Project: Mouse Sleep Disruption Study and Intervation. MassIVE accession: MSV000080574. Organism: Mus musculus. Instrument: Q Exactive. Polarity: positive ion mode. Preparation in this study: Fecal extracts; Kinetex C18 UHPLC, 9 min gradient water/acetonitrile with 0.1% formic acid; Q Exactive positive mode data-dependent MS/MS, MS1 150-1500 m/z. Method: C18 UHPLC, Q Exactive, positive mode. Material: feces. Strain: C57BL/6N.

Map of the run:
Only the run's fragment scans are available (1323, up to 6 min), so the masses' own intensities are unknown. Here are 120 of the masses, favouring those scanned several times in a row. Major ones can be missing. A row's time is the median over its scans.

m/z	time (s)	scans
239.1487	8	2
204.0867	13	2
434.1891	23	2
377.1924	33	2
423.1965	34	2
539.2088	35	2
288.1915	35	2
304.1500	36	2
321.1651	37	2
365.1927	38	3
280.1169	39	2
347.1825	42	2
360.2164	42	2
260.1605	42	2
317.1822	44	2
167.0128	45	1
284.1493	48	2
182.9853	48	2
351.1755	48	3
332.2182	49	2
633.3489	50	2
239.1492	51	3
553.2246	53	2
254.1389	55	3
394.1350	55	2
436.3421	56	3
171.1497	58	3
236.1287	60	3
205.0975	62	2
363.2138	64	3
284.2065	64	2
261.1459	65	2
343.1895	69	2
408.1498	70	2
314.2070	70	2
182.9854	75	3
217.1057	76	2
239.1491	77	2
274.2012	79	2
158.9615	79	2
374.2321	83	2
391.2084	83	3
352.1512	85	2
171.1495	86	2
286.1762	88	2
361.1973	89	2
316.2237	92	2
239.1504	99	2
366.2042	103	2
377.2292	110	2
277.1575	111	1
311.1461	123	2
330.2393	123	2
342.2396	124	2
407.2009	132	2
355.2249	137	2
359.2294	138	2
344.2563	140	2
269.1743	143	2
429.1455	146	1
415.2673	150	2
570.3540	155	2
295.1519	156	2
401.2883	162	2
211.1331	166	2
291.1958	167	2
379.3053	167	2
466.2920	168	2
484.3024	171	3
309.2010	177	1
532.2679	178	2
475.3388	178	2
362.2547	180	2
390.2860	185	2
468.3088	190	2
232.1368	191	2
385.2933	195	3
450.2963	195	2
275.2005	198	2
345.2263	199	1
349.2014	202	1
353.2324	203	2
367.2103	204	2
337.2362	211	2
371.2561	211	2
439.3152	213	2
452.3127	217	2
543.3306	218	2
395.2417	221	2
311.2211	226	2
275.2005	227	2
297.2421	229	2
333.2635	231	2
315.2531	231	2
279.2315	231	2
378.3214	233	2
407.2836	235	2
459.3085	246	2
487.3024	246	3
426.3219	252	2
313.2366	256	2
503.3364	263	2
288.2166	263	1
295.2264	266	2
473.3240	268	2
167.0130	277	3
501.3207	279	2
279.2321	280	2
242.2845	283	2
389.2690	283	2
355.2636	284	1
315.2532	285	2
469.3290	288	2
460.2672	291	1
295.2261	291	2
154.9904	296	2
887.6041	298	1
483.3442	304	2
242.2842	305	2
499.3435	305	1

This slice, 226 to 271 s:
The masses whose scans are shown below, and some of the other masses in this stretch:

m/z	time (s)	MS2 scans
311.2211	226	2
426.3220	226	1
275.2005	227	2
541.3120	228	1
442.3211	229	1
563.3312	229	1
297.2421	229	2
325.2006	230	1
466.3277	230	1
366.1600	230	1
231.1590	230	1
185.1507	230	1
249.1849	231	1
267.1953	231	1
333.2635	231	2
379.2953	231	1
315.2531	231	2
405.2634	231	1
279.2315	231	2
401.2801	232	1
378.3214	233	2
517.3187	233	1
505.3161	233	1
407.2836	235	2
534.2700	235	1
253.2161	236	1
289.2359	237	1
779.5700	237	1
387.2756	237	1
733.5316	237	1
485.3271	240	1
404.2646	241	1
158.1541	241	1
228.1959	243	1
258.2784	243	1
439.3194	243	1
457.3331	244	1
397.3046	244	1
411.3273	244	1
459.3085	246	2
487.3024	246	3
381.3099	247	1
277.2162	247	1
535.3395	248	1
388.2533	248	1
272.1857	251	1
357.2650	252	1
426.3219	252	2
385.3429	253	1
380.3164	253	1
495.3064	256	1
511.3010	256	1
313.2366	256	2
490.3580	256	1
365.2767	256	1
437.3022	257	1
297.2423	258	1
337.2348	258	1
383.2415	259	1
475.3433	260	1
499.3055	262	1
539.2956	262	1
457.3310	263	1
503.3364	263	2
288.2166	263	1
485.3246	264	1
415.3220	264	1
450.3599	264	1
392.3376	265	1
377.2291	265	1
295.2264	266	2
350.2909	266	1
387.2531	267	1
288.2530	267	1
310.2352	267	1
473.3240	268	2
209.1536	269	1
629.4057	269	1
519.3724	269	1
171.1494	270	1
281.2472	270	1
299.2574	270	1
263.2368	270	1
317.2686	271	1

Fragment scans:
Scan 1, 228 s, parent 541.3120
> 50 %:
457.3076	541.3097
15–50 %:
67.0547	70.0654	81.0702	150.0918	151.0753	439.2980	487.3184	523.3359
Low-mass fragments fit 150.0918 C9H12NO+, 81.0702 C6H9+, 70.0654 C4H8N+, 67.0547 C5H7+.

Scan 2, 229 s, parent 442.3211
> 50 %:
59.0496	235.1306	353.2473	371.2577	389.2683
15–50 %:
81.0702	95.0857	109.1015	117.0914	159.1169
Low-mass fragments fit 159.1169 C12H15+, 117.0914 C6H13O2+, 109.1015 C8H13+, 95.0857 C7H11+, 81.0702 C6H9+, 59.0496 C3H7O+.

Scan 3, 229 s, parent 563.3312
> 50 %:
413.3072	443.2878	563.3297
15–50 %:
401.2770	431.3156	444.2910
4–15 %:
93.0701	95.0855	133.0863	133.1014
Mass differences fit C6H10O5 to 401.2770. Low-mass fragments fit 133.1014 C10H13+, 133.0863 C6H13O3+, 95.0855 C7H11+, 93.0701 C7H9+.

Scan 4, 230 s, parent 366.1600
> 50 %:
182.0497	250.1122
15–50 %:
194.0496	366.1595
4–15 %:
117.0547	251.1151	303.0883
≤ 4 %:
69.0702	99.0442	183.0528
Likely formula C16H23N5O3S ([M+H]+, ion C16H24N5O3S+). Class: Purine nucleosides.
Fragment ions:
  117.0547 C5H9O3+
  182.0497 C6H8N5S+
  194.0496 C7H8N5S+
  250.1122 C11H16N5S+
  366.1595 C16H24N5O3S+ precursor
Possible structures for C16H23N5O3S [M+H]+ (probability):
  CSc1nc(NCC=C(C)C)c2ncn(C3CC(O)C(CO)O3)c2n1 (in silico), p=19%
  none of these, p=81%

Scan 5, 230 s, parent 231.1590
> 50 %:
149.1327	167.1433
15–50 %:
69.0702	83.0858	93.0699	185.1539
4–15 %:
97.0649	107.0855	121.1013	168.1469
Likely formula C12H22O4 ([M+H]+, ion C12H23O4+). Class: Fatty Acyls.
Fragment ions:
  69.0702 C5H9+
  83.0858 C6H11+
  93.0699 C7H9+
  97.0649 C6H9O+
  107.0855 C8H11+
  121.1013 C9H13+
  149.1327 C11H17+
  167.1433 C11H19O+ loss of CH2O2 + H2O
  185.1539 C11H21O2+ loss of CH2O2
Possible structures for C12H22O4 [M+H]+ (probability):
  Dodecanedioic acid, O=C(O)CCCCCCCCCCC(=O)O, p=40%
  none of these, p=60%

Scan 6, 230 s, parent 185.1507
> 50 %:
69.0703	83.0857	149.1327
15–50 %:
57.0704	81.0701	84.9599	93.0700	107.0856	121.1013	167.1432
Ion formula C11H21O2+; adduct and structure open.
Fragment ions:
  57.0704 C4H9+
  69.0703 C5H9+
  81.0701 C6H9+
  83.0857 C6H11+
  93.0700 C7H9+
  107.0856 C8H11+
  121.1013 C9H13+
  149.1327 C11H17+ loss of 2 H2O
  167.1432 C11H19O+ loss of H2O

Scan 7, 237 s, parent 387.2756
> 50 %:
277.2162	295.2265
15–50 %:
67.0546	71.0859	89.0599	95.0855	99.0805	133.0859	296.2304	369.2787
Likely formula C21H38O6 ([M+H]+, ion C21H39O6+).
Fragment ions:
  67.0546 C5H7+
  71.0859 C5H11+
  95.0855 C7H11+
  99.0805 C6H11O+
  277.2162 C18H29O2+
  295.2265 C18H31O3+ loss of C3H8O3

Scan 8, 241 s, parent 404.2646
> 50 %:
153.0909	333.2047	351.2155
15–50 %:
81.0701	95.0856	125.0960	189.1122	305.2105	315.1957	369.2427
Likely formula C20H34O7 ([M+NH4]+, ion C20H38NO7+).
Fragment ions:
  81.0701 C6H9+
  95.0856 C7H11+
  125.0960 C8H13O+
  153.0909 C9H13O2+
  189.1122 C9H17O4+
  305.2105 C19H29O3+
  315.1957 C20H27O3+
  333.2047 C20H29O4+
  351.2155 C20H31O5+ loss of 2 H2O + NH3

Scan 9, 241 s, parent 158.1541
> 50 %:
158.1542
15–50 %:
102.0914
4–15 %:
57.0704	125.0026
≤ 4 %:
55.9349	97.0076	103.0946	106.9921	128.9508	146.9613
Ion formula C9H20NO+; adduct and structure open.
Fragment ions:
  57.0704 C4H9+
  102.0914 C5H12NO+ loss of C4H8
  158.1542 C9H20NO+ precursor

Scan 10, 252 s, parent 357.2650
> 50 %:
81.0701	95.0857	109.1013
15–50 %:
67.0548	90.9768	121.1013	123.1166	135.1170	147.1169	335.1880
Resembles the [M+H]+ spectrum of FA 18:1;O2 (m/z 315.2530); the precursor differs by +C2H2O. (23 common, 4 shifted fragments) Ion C20H37O5+, neutral C20H36O5. The scaffold is a hypothesis.
Fragment ions:
  67.0548 C5H7+
  81.0701 C6H9+
  95.0857 C7H11+
  109.1013 C8H13+
  121.1013 C9H13+
  123.1166 C9H15+
  135.1170 C10H15+
  147.1169 C11H15+

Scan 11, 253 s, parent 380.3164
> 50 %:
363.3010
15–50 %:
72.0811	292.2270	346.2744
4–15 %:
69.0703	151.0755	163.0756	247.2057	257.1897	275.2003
Tentative composition C23H42NO3+.
Fragment ions:
  69.0703 C5H9+
  72.0811 C4H10N+
  151.0755 C9H11O2+
  163.0756 C10H11O2+
  247.2057 C17H27O+
  292.2270 C18H30NO2+ loss of C5H12O
  346.2744 C22H36NO2+

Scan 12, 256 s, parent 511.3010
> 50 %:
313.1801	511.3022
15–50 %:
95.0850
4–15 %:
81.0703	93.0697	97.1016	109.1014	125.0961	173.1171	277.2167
Low-mass fragments fit 109.1014 C8H13+, 97.1016 C7H13+, 95.0850 C7H11+, 93.0697 C7H9+, 81.0703 C6H9+.

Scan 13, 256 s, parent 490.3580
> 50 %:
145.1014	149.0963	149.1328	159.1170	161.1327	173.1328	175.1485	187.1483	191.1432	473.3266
Low-mass fragments fit 173.1328 C13H17+, 161.1327 C12H17+, 159.1170 C12H15+, 149.1328 C11H17+, 149.0963 C10H13O+, 145.1014 C11H13+.

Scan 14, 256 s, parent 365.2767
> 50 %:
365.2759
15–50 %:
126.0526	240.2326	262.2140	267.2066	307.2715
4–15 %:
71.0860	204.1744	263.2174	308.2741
Tentatively Lauramidopropyl betaine, CCCCCCCCCCCC(=O)NCCC[N+](C)(C)CC(=O)[O-] or a related isomer (C19H38N2O3, [M+Na]+). Another ion of the same compound would help confirm this.
Fragment ions:
  71.0860 C5H11+
  126.0526 C4H9NNaO2+
  240.2326 C15H30NO+
  262.2140 C15H29NNaO+
  267.2066 C15H27N2O2+
  307.2715 C17H36N2NaO+ loss of C2H2O2
  365.2759 C19H38N2NaO3+ precursor

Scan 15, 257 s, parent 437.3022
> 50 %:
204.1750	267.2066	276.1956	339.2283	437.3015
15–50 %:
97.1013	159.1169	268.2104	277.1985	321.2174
Tentative composition C24H41N2O5+.
Fragment ions:
  97.1013 C7H13+
  159.1169 C12H15+
  204.1750 C14H22N+
  267.2066 C15H27N2O2+
  276.1956 C17H26NO2+
  321.2174 C18H29N2O3+
  339.2283 C18H31N2O4+ loss of C6H10O
  437.3015 C24H41N2O5+ precursor

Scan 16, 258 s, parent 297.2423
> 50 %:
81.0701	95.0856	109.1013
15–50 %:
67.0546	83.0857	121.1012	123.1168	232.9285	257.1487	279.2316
A weak lead: FA 18:1;O2, C18H34O4, [M+H-H2O]+.
Fragment ions:
  67.0546 C5H7+
  81.0701 C6H9+
  83.0857 C6H11+
  95.0856 C7H11+
  109.1013 C8H13+
  121.1012 C9H13+
  123.1168 C9H15+
  279.2316 C18H31O2+ loss of H2O

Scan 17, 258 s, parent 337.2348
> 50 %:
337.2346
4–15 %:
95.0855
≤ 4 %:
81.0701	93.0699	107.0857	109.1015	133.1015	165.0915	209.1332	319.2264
Tentative composition C18H34NaO4+.
Fragment ions:
  81.0701 C6H9+
  93.0699 C7H9+
  95.0855 C7H11+
  107.0857 C8H11+
  109.1015 C8H13+
  133.1015 C10H13+
  165.0915 C10H13O2+
  337.2346 C18H34NaO4+ precursor
Possible structures for C18H34O4 [M+Na]+ (probability):
  18-hydroxy-(9,10)-epoxy-octadecanoate, O=C(O)CCCCCCCC1OC1CCCCCCCCO, p=19%
  8-hydroxy-8-(3-octyloxiran-2-yl)octanoic acid, CCCCCCCCC1OC1C(O)CCCCCCC(=O)O, p=4%
  8-[3-(2-hydroxyoctyl)oxiran-2-yl]octanoic acid, CCCCCCC(O)CC1OC1CCCCCCCC(=O)O, p=3%
  none of these, p=74%

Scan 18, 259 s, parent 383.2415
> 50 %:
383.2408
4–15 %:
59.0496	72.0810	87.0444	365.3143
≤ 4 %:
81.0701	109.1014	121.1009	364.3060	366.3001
Low-mass fragments fit 121.1009 C9H13+, 109.1014 C8H13+, 87.0444 C4H7O2+, 81.0701 C6H9+, 72.0810 C4H10N+, 59.0496 C3H7O+.

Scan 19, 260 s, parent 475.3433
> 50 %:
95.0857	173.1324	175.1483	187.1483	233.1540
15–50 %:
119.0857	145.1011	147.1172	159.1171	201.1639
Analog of Platanic acid (CC(=O)C1CCC2(C(=O)O)CCC3(C)C(CCC4C5(C)CCC(O)C(C)(C)C5CCC43C)C12); mass difference +15.9949, +O. 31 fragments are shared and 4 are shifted. That gives C29H46O5 ([M+H]+). The scaffold is a hypothesis.
Fragment ions:
  95.0857 C7H11+
  119.0857 C9H11+
  145.1011 C11H13+
  147.1172 C11H15+
  159.1171 C12H15+
  173.1324 C13H17+
  175.1483 C13H19+
  187.1483 C14H19+
  201.1639 C15H21+
  233.1540 C15H21O2+

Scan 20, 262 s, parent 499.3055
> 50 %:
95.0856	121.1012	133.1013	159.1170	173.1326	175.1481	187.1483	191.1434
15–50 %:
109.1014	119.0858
Ion formula C30H43O6+; adduct and structure open. Class: Prenol lipids.
Fragment ions:
  95.0856 C7H11+
  109.1014 C8H13+
  119.0858 C9H11+
  121.1012 C9H13+
  133.1013 C10H13+
  159.1170 C12H15+
  173.1326 C13H17+
  175.1481 C13H19+
  187.1483 C14H19+
  191.1434 C13H19O+

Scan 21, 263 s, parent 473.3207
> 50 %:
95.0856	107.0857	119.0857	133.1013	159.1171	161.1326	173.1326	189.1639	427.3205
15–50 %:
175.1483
Formula candidates: C36H41+, score 0.24. Low-mass fragments fit 173.1326 C13H17+, 161.1326 C12H17+, 159.1171 C12H15+, 133.1013 C10H13+, 119.0857 C9H11+, 107.0857 C8H11+, 95.0856 C7H11+.

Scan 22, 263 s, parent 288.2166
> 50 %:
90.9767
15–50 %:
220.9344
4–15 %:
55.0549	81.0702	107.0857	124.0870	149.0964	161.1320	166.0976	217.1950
Tentative composition C15H30NO4+. A better scan would help confirm this. Much of the strong signal is not assigned to this ion.

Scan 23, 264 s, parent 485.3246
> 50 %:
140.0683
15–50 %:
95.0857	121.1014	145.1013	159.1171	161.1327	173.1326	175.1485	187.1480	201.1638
Ion formula C30H45O5+; adduct and structure open.
Fragment ions:
  95.0857 C7H11+
  121.1014 C9H13+
  145.1013 C11H13+
  159.1171 C12H15+
  161.1327 C12H17+
  173.1326 C13H17+
  175.1485 C13H19+
  187.1480 C14H19+
  201.1638 C15H21+

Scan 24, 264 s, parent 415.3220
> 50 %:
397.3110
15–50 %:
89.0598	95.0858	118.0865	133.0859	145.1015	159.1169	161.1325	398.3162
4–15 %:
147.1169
Likely trihydroxycholestanoic acid, CC(CCCC(C)C1CCC2C3C(O)CC4CC(O)CCC4(C)C3CC(O)C12C)C(=O)O or a close isomer (C27H46O5, [M+H-2H2O]+). Class: Steroids and steroid derivatives.
Fragment ions:
  95.0858 C7H11+
  145.1015 C11H13+
  147.1169 C11H15+
  159.1169 C12H15+
  161.1325 C12H17+
  397.3110 C27H41O2+ loss of H2O
Possible structures for C27H46O5 [M+H-2H2O]+ (probability):
  trihydroxycholestanoic acid, CC(CCCC(C)C1CCC2C3C(O)CC4CC(O)CCC4(C)C3CC(O)C12C)C(=O)O, p=20%
  CC(CCCC(C)C1CC(O)C2C3C(O)CC4CC(O)CCC4(C)C3CCC12C)C(=O)O, p=6%
  CCC1C(O)C2C(CC(O)C3(C)C(C(C)CC(C)C(=O)O)CCC23)C2(C)CCC(O)CC12, p=4%
  none of these, p=70%

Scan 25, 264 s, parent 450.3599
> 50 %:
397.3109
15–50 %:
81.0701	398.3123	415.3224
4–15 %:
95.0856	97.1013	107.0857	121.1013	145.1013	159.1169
Likely formula C27H44O4 ([M+NH4]+, ion C27H48NO4+).
Fragment ions:
  81.0701 C6H9+
  95.0856 C7H11+
  97.1013 C7H13+
  107.0857 C8H11+
  121.1013 C9H13+
  145.1013 C11H13+
  159.1169 C12H15+
  397.3109 C27H41O2+ loss of 2 H2O + NH3
  415.3224 C27H43O3+ loss of H2O + NH3
Possible structures for C27H44O4 [M+NH4]+ (probability):
  3beta,7alpha-Dihydroxy-5-cholestenoate, CC(CCCC(C)C1CCC2C3C(O)C=C4CC(O)CCC4(C)C3CCC12C)C(=O)O, p=17%
  CC(CCCC(C)C1CCC2C3=CCC4CC(O)CCC4(C)C3CC(O)C21C)C(=O)O (in silico), p=3%
  none of these, p=80%

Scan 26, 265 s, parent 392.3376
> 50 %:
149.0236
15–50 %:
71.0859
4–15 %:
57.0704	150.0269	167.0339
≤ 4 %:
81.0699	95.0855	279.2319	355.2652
Low-mass fragments fit 71.0859 C5H11+, 57.0704 C4H9+.

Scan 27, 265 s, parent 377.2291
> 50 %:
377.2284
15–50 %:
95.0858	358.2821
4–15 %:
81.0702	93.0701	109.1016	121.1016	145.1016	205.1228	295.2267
Tentative composition C20H34NaO5+. Another ion of the same compound would help confirm this.
Fragment ions:
  81.0702 C6H9+
  93.0701 C7H9+
  95.0858 C7H11+
  109.1016 C8H13+
  121.1016 C9H13+
  145.1016 C11H13+
  205.1228 C13H17O2+
  295.2267 C18H31O3+ loss of C2H3NaO2
  377.2284 C20H34NaO5+ precursor

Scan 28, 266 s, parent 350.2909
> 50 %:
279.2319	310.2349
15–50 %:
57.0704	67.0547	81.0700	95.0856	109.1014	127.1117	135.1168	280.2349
Likely formula C18H36O5 ([M+NH4]+, ion C18H40NO5+). Class: Fatty Acyls.
Fragment ions:
  57.0704 C4H9+
  67.0547 C5H7+
  81.0700 C6H9+
  95.0856 C7H11+
  109.1014 C8H13+
  127.1117 C8H15O+
  135.1168 C10H15+
  279.2319 C18H31O2+

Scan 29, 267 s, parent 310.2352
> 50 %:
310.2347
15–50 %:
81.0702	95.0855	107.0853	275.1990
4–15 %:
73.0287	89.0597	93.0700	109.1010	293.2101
Likely formula C16H33NO3 ([M+Na]+, ion C16H33NNaO3+). Class: Fatty Acyls. Another ion of the same compound would help confirm this.
Fragment ions:
  73.0287 C3H5O2+
  81.0702 C6H9+
  93.0700 C7H9+
  95.0855 C7H11+
  107.0853 C8H11+
  109.1010 C8H13+
  293.2101 C16H30NaO3+ loss of NH3
  310.2347 C16H33NNaO3+ precursor

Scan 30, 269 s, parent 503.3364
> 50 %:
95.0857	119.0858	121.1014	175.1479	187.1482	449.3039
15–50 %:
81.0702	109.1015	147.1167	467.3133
Likely formula C30H46O6 ([M+H]+, ion C30H47O6+).
Fragment ions:
  81.0702 C6H9+
  95.0857 C7H11+
  109.1015 C8H13+
  119.0858 C9H11+
  121.1014 C9H13+
  147.1167 C11H15+
  175.1479 C13H19+
  187.1482 C14H19+
  449.3039 C30H41O3+ loss of 3 H2O

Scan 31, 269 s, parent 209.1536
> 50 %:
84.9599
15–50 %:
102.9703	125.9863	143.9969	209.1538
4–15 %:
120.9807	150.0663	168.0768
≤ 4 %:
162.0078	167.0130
Ion formula C13H21O2+; adduct and structure open. Another ion of the same compound would help confirm this. Much of the strong signal is not assigned to this ion.

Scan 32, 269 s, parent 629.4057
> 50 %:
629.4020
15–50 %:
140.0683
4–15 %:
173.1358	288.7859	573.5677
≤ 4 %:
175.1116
Tentative composition C35H58NaO8+. Another ion of the same compound would help confirm this.

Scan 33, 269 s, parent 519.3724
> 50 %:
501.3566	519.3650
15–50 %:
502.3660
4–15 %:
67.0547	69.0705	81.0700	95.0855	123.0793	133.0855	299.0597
Low-mass fragments fit 95.0855 C7H11+, 81.0700 C6H9+, 69.0705 C5H9+, 67.0547 C5H7+.

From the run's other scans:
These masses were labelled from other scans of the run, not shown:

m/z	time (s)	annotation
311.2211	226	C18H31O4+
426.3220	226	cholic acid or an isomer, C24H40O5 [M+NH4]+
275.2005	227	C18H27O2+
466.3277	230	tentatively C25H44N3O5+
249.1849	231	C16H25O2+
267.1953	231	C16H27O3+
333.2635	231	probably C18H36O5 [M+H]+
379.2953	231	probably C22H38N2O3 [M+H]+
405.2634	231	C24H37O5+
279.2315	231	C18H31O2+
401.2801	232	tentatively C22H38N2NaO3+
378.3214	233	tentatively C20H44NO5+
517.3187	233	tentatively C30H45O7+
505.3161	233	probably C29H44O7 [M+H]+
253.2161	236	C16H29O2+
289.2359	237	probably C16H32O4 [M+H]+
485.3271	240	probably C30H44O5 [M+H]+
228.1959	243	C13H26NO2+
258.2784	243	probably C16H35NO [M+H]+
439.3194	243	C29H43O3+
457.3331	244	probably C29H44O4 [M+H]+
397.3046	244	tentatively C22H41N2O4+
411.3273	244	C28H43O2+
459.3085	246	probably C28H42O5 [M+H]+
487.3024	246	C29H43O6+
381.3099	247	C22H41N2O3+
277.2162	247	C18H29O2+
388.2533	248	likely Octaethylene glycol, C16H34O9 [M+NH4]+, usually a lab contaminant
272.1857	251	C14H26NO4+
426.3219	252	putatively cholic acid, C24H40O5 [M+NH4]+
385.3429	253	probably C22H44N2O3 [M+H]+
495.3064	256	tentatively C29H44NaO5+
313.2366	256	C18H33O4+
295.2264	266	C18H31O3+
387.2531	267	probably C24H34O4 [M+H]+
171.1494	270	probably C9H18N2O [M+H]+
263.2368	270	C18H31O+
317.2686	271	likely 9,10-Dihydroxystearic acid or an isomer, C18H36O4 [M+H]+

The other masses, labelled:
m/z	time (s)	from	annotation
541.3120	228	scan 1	unknown
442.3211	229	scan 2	unknown
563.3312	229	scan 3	unknown
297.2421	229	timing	probably [M+H-2H2O]+ of the molecule that gives 333.2635 (C18H36O5)
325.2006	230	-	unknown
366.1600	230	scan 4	probably C16H23N5O3S [M+H]+
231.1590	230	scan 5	probably C12H22O4 [M+H]+
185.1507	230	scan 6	C11H21O2+
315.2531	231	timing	probably [M+H-H2O]+ of the molecule that gives 333.2635 (C18H36O5)
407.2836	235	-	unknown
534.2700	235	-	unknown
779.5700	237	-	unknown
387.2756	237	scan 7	probably C21H38O6 [M+H]+
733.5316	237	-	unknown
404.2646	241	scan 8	probably C20H34O7 [M+NH4]+
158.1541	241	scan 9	C9H20NO+
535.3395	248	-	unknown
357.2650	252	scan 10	probably C20H36O5 [M+H]+
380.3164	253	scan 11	tentatively C23H42NO3+
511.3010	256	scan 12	unknown
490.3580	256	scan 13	unknown
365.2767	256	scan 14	tentatively Lauramidopropyl betaine or an isomer, C19H38N2O3 [M+Na]+, usually a lab contaminant
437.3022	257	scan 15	tentatively C24H41N2O5+
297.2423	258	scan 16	tentatively FA 18:1;O2, C18H34O4 [M+H-H2O]+
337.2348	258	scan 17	tentatively C18H34NaO4+
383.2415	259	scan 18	unknown
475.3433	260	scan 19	probably C29H46O5 [M+H]+
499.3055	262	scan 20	C30H43O6+
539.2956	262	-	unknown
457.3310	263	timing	probably [M+H-H2O]+ of the molecule that gives 475.3433 (C29H46O5)
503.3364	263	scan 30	probably C30H46O6 [M+H]+
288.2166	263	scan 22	tentatively C15H30NO4+ (the spectrum may be mixed)
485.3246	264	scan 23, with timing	probably [M+H-H2O]+ of the molecule that gives 503.3364 (C30H46O6)
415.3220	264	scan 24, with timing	likely trihydroxycholestanoic acid or an isomer, C27H46O5 [M+H-2H2O]+, though it may just be [M+H-H2O]+ of the molecule that gives 450.3599 (C27H44O4)
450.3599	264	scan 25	probably C27H44O4 [M+NH4]+
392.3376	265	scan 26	unknown
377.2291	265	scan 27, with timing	tentatively C20H34NaO5+, though it may just be [M+2Na-H]+ of the molecule that gives 350.2909 (C18H36O5)
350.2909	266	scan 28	probably C18H36O5 [M+NH4]+
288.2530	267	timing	probably [M+H]+ of the molecule that gives 310.2352 (C16H33NO3)
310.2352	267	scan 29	probably C16H33NO3 [M+Na]+
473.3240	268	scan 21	unknown
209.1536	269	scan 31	probably C13H21O2+ (the spectrum may be mixed)
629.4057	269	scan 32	tentatively C35H58NaO8+
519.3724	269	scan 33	unknown
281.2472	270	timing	probably [M+H-2H2O]+ of the molecule that gives 317.2686 (likely 9,10-Dihydroxystearic acid or an isomer)
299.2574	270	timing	probably [M+H-H2O]+ of the molecule that gives 317.2686 (likely 9,10-Dihydroxystearic acid or an isomer)

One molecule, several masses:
- At 231 s, 3 masses probably come from one molecule, C18H36O5: 333.2635 [M+H]+, 315.2531 [M+H-H2O]+ and 297.2421 [M+H-2H2O]+.
- At 260 s, 2 masses probably come from one molecule, C29H46O5: 475.3433 [M+H]+ and 457.3310 [M+H-H2O]+.
- At 263 s, 2 masses probably come from one molecule, C30H46O6: 503.3364 [M+H]+ and 485.3246 [M+H-H2O]+.
- At 267 s, 2 masses probably come from one molecule, C16H33NO3: 310.2352 [M+Na]+ and 288.2530 [M+H]+.
- At 271 s, 3 masses probably come from one molecule, likely 9,10-Dihydroxystearic acid or an isomer (C18H36O4): 317.2686 [M+H]+, 299.2574 [M+H-H2O]+ and 281.2472 [M+H-2H2O]+.